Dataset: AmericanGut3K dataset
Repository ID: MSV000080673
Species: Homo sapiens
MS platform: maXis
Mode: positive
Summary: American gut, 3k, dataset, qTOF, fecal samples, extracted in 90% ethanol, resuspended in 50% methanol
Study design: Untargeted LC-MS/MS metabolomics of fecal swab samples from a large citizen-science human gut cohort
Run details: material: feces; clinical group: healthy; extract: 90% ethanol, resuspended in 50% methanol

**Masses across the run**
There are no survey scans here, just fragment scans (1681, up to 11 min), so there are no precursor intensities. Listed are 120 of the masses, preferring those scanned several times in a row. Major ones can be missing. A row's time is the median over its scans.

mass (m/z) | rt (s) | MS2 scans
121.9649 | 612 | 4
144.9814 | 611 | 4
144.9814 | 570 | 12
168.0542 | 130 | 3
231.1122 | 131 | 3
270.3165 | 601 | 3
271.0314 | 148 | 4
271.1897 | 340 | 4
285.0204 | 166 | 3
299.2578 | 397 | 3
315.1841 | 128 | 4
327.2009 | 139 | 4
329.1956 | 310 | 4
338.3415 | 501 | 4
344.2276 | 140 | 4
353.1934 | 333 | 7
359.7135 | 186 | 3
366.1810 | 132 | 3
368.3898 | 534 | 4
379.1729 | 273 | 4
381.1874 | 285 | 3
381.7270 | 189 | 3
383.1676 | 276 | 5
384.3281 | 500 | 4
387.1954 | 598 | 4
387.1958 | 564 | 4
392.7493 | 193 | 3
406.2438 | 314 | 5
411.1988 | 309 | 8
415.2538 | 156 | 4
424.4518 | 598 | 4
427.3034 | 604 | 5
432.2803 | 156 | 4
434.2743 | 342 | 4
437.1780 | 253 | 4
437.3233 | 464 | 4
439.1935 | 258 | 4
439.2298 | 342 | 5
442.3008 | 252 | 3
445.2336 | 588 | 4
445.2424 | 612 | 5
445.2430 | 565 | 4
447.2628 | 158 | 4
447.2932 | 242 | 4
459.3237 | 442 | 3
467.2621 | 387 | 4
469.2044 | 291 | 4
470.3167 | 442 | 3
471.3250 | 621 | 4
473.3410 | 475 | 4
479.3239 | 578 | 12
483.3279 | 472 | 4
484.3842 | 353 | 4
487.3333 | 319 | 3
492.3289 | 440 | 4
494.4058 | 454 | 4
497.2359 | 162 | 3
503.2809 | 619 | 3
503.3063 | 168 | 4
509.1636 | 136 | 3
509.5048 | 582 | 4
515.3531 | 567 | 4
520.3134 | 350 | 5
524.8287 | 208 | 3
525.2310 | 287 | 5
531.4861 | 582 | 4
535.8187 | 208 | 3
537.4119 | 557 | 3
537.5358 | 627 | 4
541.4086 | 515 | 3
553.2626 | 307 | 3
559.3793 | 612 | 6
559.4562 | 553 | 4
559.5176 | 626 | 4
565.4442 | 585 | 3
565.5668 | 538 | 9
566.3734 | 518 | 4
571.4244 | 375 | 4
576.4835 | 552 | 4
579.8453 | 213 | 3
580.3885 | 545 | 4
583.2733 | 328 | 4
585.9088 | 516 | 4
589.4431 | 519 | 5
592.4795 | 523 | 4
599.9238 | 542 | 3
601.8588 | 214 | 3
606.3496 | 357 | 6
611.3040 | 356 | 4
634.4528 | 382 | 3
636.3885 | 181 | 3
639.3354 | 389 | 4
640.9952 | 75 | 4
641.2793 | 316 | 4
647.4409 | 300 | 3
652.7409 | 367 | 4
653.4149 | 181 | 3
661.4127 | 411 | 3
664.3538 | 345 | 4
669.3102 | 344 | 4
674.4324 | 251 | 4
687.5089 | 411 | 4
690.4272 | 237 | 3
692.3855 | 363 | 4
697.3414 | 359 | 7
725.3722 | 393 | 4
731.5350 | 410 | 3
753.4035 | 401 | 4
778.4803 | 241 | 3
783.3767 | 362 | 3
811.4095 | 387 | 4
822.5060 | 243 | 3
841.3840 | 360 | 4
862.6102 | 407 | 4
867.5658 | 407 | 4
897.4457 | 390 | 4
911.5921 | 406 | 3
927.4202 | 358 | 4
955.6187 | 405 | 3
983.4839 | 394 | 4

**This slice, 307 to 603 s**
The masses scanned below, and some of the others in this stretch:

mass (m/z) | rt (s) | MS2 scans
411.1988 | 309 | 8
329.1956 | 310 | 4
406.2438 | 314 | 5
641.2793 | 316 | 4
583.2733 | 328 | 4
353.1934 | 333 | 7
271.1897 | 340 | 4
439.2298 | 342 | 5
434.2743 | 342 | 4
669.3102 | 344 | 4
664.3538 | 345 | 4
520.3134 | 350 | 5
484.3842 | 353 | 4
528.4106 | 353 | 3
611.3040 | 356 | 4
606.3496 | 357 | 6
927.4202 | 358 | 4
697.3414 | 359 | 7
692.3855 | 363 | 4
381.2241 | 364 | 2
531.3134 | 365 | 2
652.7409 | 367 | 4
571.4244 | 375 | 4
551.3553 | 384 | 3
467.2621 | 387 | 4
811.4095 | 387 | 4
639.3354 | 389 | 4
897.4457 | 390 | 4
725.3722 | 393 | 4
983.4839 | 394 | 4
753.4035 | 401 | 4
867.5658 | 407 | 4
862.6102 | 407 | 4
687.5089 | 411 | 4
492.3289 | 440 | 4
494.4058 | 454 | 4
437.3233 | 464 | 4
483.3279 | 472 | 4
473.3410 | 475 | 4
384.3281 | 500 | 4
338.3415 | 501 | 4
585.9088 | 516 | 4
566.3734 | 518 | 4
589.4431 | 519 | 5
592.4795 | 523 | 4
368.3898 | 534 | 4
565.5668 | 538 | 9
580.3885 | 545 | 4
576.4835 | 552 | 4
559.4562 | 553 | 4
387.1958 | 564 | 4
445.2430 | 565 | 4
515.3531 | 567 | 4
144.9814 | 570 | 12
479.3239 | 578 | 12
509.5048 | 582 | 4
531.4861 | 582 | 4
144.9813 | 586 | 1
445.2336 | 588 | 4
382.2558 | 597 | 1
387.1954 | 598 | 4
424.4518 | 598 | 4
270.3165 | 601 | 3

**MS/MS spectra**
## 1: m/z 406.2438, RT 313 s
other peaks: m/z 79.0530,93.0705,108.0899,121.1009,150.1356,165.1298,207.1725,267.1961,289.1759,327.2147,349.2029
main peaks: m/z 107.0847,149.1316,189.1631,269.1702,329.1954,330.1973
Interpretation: Ion C19H36NO8+, likely [M+NH4]+ of C19H32O8; structure open. Estimated probability 0.96.
Assigned peaks: m/z 93.0705 C7H9+; m/z 107.0847 C8H11+; m/z 121.1009 C9H13+; m/z 149.1316 C11H17+; m/z 189.1631 C14H21+; m/z 267.1961 C16H27O3+; m/z 327.2147 C18H31O5+ (CH5NO3 lost); m/z 329.1954 C17H29O6+ (C2H7NO2 lost)

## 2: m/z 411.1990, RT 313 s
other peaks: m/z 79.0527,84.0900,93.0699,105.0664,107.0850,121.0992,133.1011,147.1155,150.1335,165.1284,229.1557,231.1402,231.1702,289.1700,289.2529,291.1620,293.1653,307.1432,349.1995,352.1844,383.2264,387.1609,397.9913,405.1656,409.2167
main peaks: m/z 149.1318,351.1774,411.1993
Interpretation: Comes out with scan 1, and together they fit one molecule, C19H32O8, as [M+NH4]+ there and [M+Na]+ here. That would make the ion C19H32NaO8+.
Assigned peaks: m/z 93.0699 C7H9+; m/z 107.0850 C8H11+; m/z 133.1011 C10H13+; m/z 147.1155 C11H15+; m/z 149.1318 C11H17+; m/z 229.1557 C14H22NaO+; m/z 231.1702 C14H24NaO+; m/z 349.1995 C18H30NaO5+ (CH2O3 lost); m/z 351.1774 C17H28NaO6+ (C2H4O2 lost); m/z 411.1993 C19H32NaO8+ (precursor)

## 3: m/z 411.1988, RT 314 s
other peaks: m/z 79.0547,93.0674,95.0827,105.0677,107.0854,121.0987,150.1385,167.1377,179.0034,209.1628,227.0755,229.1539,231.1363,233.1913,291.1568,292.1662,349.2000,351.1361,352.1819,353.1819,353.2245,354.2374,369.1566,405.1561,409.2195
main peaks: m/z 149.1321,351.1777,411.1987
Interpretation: Appears at about the same time as scan 1, and the two masses fit one molecule, C19H32O8, as [M+NH4]+ there and [M+Na]+ here. The ion is then C19H32NaO8+.
Assigned peaks: m/z 79.0547 C6H7+; m/z 107.0854 C8H11+; m/z 149.1321 C11H17+; m/z 227.0755 C7H15O8+; m/z 231.1363 C13H20NaO2+; m/z 349.2000 C18H30NaO5+ (CH2O3 lost); m/z 351.1777 C17H28NaO6+ (C2H4O2 lost); m/z 411.1987 C19H32NaO8+ (precursor)

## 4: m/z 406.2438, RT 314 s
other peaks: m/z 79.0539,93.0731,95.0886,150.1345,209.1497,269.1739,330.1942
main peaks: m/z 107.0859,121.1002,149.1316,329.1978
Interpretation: Ion C19H36NO8+, likely [M+NH4]+ of C19H32O8; structure open. Estimated probability 0.96. Likely class: Carboxylic acids and derivatives.
Assigned peaks: m/z 107.0859 C8H11+; m/z 121.1002 C9H13+; m/z 149.1316 C11H17+; m/z 269.1739 C15H25O4+

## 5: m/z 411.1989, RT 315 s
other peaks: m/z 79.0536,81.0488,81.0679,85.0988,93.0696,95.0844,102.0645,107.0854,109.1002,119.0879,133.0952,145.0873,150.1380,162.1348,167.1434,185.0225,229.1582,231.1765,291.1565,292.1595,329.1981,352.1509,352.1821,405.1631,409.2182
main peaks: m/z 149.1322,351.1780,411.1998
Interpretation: Appears at about the same time as scan 1, and the two masses fit one molecule, C19H32O8, as [M+NH4]+ there and [M+Na]+ here. That would make the ion C19H32NaO8+.
Assigned peaks: m/z 79.0536 C6H7+; m/z 93.0696 C7H9+; m/z 95.0844 C7H11+; m/z 107.0854 C8H11+; m/z 109.1002 C8H13+; m/z 149.1322 C11H17+; m/z 167.1434 C11H19O+; m/z 229.1582 C16H21O+; m/z 291.1565 C15H24NaO4+; m/z 351.1780 C17H28NaO6+ (C2H4O2 lost); m/z 411.1998 C19H32NaO8+ (precursor)

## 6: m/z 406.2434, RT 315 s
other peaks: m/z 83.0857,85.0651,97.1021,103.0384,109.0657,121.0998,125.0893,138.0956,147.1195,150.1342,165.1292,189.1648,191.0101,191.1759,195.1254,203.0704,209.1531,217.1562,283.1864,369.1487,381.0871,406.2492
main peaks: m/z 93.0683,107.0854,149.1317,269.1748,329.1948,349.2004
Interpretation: Ion C19H36NO8+, likely [M+NH4]+ of C19H32O8; structure open. Estimated probability 0.93. Likely class: Carboxylic acids and derivatives.
Assigned peaks: m/z 83.0857 C6H11+; m/z 103.0384 C4H7O3+; m/z 107.0854 C8H11+; m/z 149.1317 C11H17+; m/z 203.0704 C12H11O3+; m/z 209.1531 C13H21O2+; m/z 269.1748 C15H25O4+; m/z 329.1948 C17H29O6+ (C2H7NO2 lost)

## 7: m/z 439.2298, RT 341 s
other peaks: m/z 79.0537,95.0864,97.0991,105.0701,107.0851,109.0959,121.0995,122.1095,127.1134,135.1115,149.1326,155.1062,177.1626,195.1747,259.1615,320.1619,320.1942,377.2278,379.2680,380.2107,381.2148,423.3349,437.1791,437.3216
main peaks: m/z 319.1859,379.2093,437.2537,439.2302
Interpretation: Ion C21H36NaO8+, likely [M+Na]+ of C21H36O8; structure open. Estimated probability 0.95. Likely class: Carboxylic acids and derivatives.
Assigned peaks: m/z 79.0537 C6H7+; m/z 105.0701 C8H9+; m/z 107.0851 C8H11+; m/z 149.1326 C11H17+; m/z 155.1062 C9H15O2+; m/z 177.1626 C13H21+; m/z 195.1747 C13H23O+; m/z 319.1859 C17H28NaO4+; m/z 377.2278 C20H34NaO5+ (CH2O3 lost); m/z 379.2093 C19H32NaO6+ (C2H4O2 lost); m/z 439.2302 C21H36NaO8+ (precursor)

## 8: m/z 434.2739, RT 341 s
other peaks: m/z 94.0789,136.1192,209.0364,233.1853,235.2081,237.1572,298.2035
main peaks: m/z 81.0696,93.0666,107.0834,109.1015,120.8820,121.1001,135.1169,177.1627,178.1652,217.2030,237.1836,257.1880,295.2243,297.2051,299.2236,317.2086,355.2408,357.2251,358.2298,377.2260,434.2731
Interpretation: Elutes with scan 7, and the two masses fit one molecule, C21H36O8, as [M+Na]+ there and [M+NH4]+ here. So this ion is probably C21H40NO8+.
Candidates for C21H36O8 [M+NH4]+, with the chance of each: [7-acetyloxy-4,4-bis(3-acetyloxypropyl)heptyl] acetate, CC(=O)OCCCC(CCCOC(C)=O)(CCCOC(C)=O)CCCOC(C)=O (0.07); [(2S,3S,4R)-2,3,4-triacetyloxytridecyl] acetate, CCCCCCCCCC(OC(C)=O)C(OC(C)=O)C(COC(C)=O)OC(C)=O (0.05); other (0.88)
Assigned peaks: m/z 81.0696 C6H9+; m/z 109.1015 C8H13+; m/z 121.1001 C9H13+; m/z 135.1169 C10H15+; m/z 177.1627 C13H21+; m/z 237.1836 C15H25O2+; m/z 257.1880 C18H25O+; m/z 295.2243 C18H31O3+; m/z 297.2051 C17H29O4+; m/z 299.2236 C20H29NO+•; m/z 317.2086 C20H29O3+; m/z 357.2251 C19H33O6+ (C2H7NO2 lost); m/z 434.2731 C21H40NO8+ (precursor)

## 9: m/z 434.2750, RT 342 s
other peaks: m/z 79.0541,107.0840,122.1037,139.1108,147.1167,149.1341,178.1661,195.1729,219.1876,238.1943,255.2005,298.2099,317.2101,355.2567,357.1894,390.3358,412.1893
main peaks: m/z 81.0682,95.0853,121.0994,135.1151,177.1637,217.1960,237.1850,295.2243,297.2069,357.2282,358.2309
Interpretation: Elutes with scan 7, and together they fit one molecule, C21H36O8, as [M+Na]+ there and [M+NH4]+ here. So this ion is probably C21H40NO8+.
Candidates for C21H36O8 [M+NH4]+, with the chance of each: [7-acetyloxy-4,4-bis(3-acetyloxypropyl)heptyl] acetate, CC(=O)OCCCC(CCCOC(C)=O)(CCCOC(C)=O)CCCOC(C)=O (0.07); [(2S,3S,4R)-2,3,4-triacetyloxytridecyl] acetate, CCCCCCCCCC(OC(C)=O)C(OC(C)=O)C(COC(C)=O)OC(C)=O (0.05); other (0.88)
Assigned peaks: m/z 79.0541 C6H7+; m/z 95.0853 C7H11+; m/z 139.1108 C9H15O+; m/z 147.1167 C11H15+; m/z 177.1637 C13H21+; m/z 195.1729 C13H23O+; m/z 217.1960 C16H25+; m/z 237.1850 C15H25O2+; m/z 295.2243 C18H31O3+; m/z 297.2069 C17H29O4+; m/z 317.2101 C20H29O3+; m/z 357.1894 C18H29O7+; m/z 357.2282 C19H33O6+ (C2H7NO2 lost)

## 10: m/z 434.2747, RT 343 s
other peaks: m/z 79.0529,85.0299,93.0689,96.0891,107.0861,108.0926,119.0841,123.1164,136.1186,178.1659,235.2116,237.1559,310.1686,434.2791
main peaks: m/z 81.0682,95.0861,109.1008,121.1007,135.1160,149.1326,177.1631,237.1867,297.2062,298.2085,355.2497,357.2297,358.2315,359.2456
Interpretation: Appears at about the same time as scan 7, and together they fit one molecule, C21H36O8, as [M+Na]+ there and [M+NH4]+ here. The ion is then C21H40NO8+.
Candidates for C21H36O8 [M+NH4]+, with the chance of each: [7-acetyloxy-4,4-bis(3-acetyloxypropyl)heptyl] acetate, CC(=O)OCCCC(CCCOC(C)=O)(CCCOC(C)=O)CCCOC(C)=O (0.07); [(2S,3S,4R)-2,3,4-triacetyloxytridecyl] acetate, CCCCCCCCCC(OC(C)=O)C(OC(C)=O)C(COC(C)=O)OC(C)=O (0.05); other (0.88)
Assigned peaks: m/z 93.0689 C7H9+; m/z 95.0861 C7H11+; m/z 107.0861 C8H11+; m/z 109.1008 C8H13+; m/z 121.1007 C9H13+; m/z 123.1164 C9H15+; m/z 135.1160 C10H15+; m/z 149.1326 C11H17+; m/z 177.1631 C13H21+; m/z 297.2062 C17H29O4+; m/z 434.2791 C21H40NO8+ (precursor)

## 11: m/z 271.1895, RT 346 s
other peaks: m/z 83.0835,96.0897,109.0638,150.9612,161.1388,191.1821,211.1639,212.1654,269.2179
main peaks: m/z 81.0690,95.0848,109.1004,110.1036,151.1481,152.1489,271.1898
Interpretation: Ion C15H27O4+, likely [M+H]+ of C15H26O4; structure open. Estimated probability 0.90.
Assigned peaks: m/z 81.0690 C6H9+; m/z 95.0848 C7H11+; m/z 109.0638 C7H9O+; m/z 109.1004 C8H13+; m/z 151.1481 C11H19+; m/z 271.1898 C15H27O4+ (precursor)

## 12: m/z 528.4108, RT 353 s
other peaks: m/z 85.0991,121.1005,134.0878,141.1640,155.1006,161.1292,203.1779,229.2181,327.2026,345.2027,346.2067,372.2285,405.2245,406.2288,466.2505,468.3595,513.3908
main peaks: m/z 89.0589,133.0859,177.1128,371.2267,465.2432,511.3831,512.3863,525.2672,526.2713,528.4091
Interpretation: Ion C26H58NO9+, likely [M+NH4]+ of C26H54O9; structure open. Estimated probability 0.99. Likely class: Organooxygen compounds.
Candidates for C26H54O9 [M+NH4]+, with the chance of each: CCCCCCCCCCOCCOCCOCCOCCOCCOCCOCCOCCO (0.45); CC(C)CCCCCCCOCCOCCOCCOCCOCCOCCOCCOCCO (0.05); CCCCCC(CCC)COCCOCCOCCOCCOCCOCCOCCOCCO (0.04); other (0.46)
Assigned peaks: m/z 89.0589 C4H9O2+; m/z 121.1005 C9H13+; m/z 133.0859 C6H13O3+; m/z 203.1779 C15H23+; m/z 371.2267 C16H35O9+; m/z 511.3831 C26H55O9+ (NH3 lost); m/z 528.4091 C26H58NO9+ (precursor)

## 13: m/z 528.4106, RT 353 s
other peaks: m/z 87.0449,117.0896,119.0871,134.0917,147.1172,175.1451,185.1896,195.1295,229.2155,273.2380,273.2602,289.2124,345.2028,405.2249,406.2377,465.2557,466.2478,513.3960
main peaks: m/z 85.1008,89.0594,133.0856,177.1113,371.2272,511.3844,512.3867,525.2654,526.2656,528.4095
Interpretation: Ion C26H58NO9+, likely [M+NH4]+ of C26H54O9; structure open. Estimated probability 0.97. Likely class: Organooxygen compounds.
Candidates for C26H54O9 [M+NH4]+, with the chance of each: CCCCCCCCCCOCCOCCOCCOCCOCCOCCOCCOCCO (0.45); CC(C)CCCCCCCOCCOCCOCCOCCOCCOCCOCCOCCO (0.05); CCCCCC(CCC)COCCOCCOCCOCCOCCOCCOCCOCCO (0.04); other (0.46)
Assigned peaks: m/z 85.1008 C6H13+; m/z 89.0594 C4H9O2+; m/z 133.0856 C6H13O3+; m/z 147.1172 C11H15+; m/z 185.1896 C12H25O+; m/z 229.2155 C14H29O2+; m/z 371.2272 C16H35O9+; m/z 511.3844 C26H55O9+ (NH3 lost); m/z 528.4095 C26H58NO9+ (precursor)

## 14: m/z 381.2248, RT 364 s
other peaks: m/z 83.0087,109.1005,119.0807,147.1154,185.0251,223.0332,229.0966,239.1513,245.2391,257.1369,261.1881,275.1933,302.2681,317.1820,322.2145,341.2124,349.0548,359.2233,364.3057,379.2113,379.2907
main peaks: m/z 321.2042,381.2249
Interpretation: Ion formula probably C19H34NaO6+. A better scan would help confirm this. Estimated probability 0.74.
Assigned peaks: m/z 109.1005 C8H13+; m/z 322.2145 C19H30O4+•; m/z 381.2249 C19H34NaO6+ (precursor)

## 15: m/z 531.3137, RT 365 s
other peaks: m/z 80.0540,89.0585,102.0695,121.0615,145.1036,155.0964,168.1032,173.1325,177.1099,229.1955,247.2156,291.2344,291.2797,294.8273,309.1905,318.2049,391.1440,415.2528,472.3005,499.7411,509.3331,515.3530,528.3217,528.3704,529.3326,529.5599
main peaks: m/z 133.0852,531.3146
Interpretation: Ion formula probably C25H48NaO10+.

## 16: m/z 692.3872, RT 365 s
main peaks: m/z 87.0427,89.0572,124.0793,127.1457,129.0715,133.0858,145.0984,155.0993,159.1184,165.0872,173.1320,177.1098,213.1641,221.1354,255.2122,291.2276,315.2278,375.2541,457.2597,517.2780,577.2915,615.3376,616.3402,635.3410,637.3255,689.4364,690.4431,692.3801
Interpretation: Ion formula probably C33H58NO14+. A better scan would help confirm this.

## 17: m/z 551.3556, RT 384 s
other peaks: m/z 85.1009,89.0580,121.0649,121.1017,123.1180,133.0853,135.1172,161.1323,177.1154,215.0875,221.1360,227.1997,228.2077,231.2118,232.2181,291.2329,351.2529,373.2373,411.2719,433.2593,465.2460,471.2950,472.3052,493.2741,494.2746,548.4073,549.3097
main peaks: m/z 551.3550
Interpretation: The ion is C29H52NaO8+. This ion alone may not settle the call. Estimated probability 0.90.
Assigned peaks: m/z 85.1009 C6H13+; m/z 121.0649 C8H9O+; m/z 121.1017 C9H13+; m/z 135.1172 C10H15+; m/z 161.1323 C12H17+; m/z 215.0875 C8H16NaO5+; m/z 227.1997 C14H27O2+; m/z 232.2181 C17H28+•; m/z 291.2329 C19H31O2+; m/z 351.2529 C21H35O4+; m/z 465.2460 C23H38NaO8+ (C6H14 lost); m/z 471.2950 C25H43O8+ (C4H9Na lost); m/z 493.2741 C25H42NaO8+ (C4H10 lost); m/z 551.3550 C29H52NaO8+ (precursor)

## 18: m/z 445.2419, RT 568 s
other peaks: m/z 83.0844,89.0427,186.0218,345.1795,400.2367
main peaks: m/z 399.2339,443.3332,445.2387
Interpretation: Losses from the precursor: CH2O2 to 399.2339. By mass alone: 83.0844 C6H11+. No formula scored well. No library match.

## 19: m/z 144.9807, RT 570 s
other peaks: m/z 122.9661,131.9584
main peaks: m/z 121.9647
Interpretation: Reads as inorganic or metal-containing ion. Estimated probability 0.80.

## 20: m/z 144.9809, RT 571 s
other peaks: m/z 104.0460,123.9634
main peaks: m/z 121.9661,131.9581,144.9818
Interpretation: Reads as inorganic or metal-containing ion. Estimated probability 0.80.

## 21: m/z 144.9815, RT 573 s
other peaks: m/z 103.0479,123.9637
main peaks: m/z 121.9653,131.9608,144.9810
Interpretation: Reads as inorganic or metal-containing ion. Estimated probability 0.80.

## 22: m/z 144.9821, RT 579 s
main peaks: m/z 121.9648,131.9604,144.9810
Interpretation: Reads as inorganic or metal-containing ion. Estimated probability 0.80.

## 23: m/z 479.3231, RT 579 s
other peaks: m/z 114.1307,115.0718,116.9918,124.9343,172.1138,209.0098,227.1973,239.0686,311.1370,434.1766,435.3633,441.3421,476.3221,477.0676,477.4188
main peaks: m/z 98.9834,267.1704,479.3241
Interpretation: Ion formula probably C28H44N2NaO3+. This ion alone may not settle the call. Estimated probability 0.55.
Assigned peaks: m/z 311.1370 C16H20N2NaO3+; m/z 479.3241 C28H44N2NaO3+ (precursor)

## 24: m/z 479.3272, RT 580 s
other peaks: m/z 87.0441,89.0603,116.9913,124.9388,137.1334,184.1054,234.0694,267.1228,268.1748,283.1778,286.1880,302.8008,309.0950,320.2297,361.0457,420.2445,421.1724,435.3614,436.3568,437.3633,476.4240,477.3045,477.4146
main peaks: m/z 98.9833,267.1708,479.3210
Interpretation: By mass alone: 89.0603 C4H9O2+, 87.0441 C4H7O2+. No formula scored well. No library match.

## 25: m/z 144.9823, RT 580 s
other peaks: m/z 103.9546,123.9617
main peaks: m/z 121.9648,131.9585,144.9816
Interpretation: Reads as inorganic or metal-containing ion. Estimated probability 0.80.

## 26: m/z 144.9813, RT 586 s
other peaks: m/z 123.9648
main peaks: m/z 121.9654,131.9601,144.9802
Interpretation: Reads as inorganic or metal-containing ion. Estimated probability 0.80.

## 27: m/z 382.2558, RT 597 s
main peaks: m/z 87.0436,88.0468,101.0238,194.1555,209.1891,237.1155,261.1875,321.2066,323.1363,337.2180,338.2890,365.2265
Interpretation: By mass alone: 101.0238 C4H5O3+, 87.0436 C4H7O2+. No formula scored well. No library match.

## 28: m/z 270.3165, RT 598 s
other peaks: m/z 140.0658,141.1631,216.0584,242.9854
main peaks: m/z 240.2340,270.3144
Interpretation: Ion formula probably C18H40N+.

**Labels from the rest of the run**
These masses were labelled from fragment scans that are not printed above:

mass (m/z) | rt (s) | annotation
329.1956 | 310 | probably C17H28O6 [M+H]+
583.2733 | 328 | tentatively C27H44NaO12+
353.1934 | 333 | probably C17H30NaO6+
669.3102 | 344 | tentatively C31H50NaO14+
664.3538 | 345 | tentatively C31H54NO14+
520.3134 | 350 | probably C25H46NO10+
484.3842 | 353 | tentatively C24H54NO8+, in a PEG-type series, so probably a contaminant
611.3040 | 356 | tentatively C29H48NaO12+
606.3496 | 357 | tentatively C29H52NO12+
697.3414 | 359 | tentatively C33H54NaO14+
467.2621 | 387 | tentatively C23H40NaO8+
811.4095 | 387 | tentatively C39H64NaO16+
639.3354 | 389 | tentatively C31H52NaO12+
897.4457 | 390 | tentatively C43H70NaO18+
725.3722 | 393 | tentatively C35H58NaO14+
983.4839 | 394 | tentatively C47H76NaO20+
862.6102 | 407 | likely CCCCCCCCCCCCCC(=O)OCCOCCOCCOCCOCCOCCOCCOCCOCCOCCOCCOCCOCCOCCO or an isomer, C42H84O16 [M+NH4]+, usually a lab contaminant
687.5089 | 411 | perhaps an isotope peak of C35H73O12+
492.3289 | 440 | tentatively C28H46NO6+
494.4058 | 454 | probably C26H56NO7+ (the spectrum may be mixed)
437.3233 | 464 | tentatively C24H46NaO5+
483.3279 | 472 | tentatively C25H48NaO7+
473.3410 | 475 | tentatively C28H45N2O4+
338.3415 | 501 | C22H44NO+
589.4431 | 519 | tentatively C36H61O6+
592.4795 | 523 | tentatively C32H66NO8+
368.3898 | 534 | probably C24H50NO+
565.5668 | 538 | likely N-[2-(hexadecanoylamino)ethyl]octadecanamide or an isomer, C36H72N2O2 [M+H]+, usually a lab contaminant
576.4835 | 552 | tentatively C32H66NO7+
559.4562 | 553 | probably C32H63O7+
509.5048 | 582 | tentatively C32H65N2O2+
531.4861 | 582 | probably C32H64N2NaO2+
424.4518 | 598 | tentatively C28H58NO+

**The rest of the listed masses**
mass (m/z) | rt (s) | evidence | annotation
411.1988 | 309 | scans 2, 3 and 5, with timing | probably [M+Na]+ of the molecule that gives 406.2438 (C19H32O8)
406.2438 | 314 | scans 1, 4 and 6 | probably C19H32O8 [M+NH4]+
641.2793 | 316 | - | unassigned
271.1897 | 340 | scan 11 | probably C15H26O4 [M+H]+
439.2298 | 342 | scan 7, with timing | probably [M+Na]+ of the molecule that gives 434.2743 (C21H36O8)
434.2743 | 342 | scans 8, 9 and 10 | probably C21H36O8 [M+NH4]+
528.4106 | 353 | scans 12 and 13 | probably C26H54O9 [M+NH4]+, in a PEG-type series, so probably a contaminant
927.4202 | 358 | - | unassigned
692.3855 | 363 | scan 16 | tentatively C33H58NO14+
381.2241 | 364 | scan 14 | tentatively C19H34NaO6+
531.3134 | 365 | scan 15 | tentatively C25H48NaO10+
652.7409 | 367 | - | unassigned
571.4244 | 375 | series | likely a PEG-type polymer or detergent, in a series 44.026 Da apart in neutral mass
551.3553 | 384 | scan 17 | probably C29H52NaO8+
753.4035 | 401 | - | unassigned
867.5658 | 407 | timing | probably [M+Na]+ of the molecule that gives 862.6102 (C42H84O16), usually a lab contaminant
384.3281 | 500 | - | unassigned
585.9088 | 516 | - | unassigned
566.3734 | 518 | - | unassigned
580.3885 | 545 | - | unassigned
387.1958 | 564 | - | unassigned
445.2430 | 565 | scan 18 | unassigned
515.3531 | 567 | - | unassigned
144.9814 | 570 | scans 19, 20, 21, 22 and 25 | probably an inorganic or metal-containing ion
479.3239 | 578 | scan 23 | tentatively C28H44N2NaO3+
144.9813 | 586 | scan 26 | probably an inorganic or metal-containing ion
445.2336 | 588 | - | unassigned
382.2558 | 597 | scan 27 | unassigned
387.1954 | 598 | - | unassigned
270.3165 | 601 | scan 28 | tentatively C18H40N+

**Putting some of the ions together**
- At 314 s, 2 masses probably come from one molecule, C19H32O8: 406.2438 [M+NH4]+ and 411.1988 [M+Na]+.
- At 342 s, 2 masses probably come from one molecule, C21H36O8: 434.2743 [M+NH4]+ and 439.2298 [M+Na]+.
- At 407 s, 2 masses probably come from one molecule, likely CCCCCCCCCCCCCC(=O)OCCOCCOCCOCCOCCOCCOCCOCCOCCOCCOCCOCCOCCOCCO or an isomer (C42H84O16), usually a lab contaminant: 862.6102 [M+NH4]+ and 867.5658 [M+Na]+.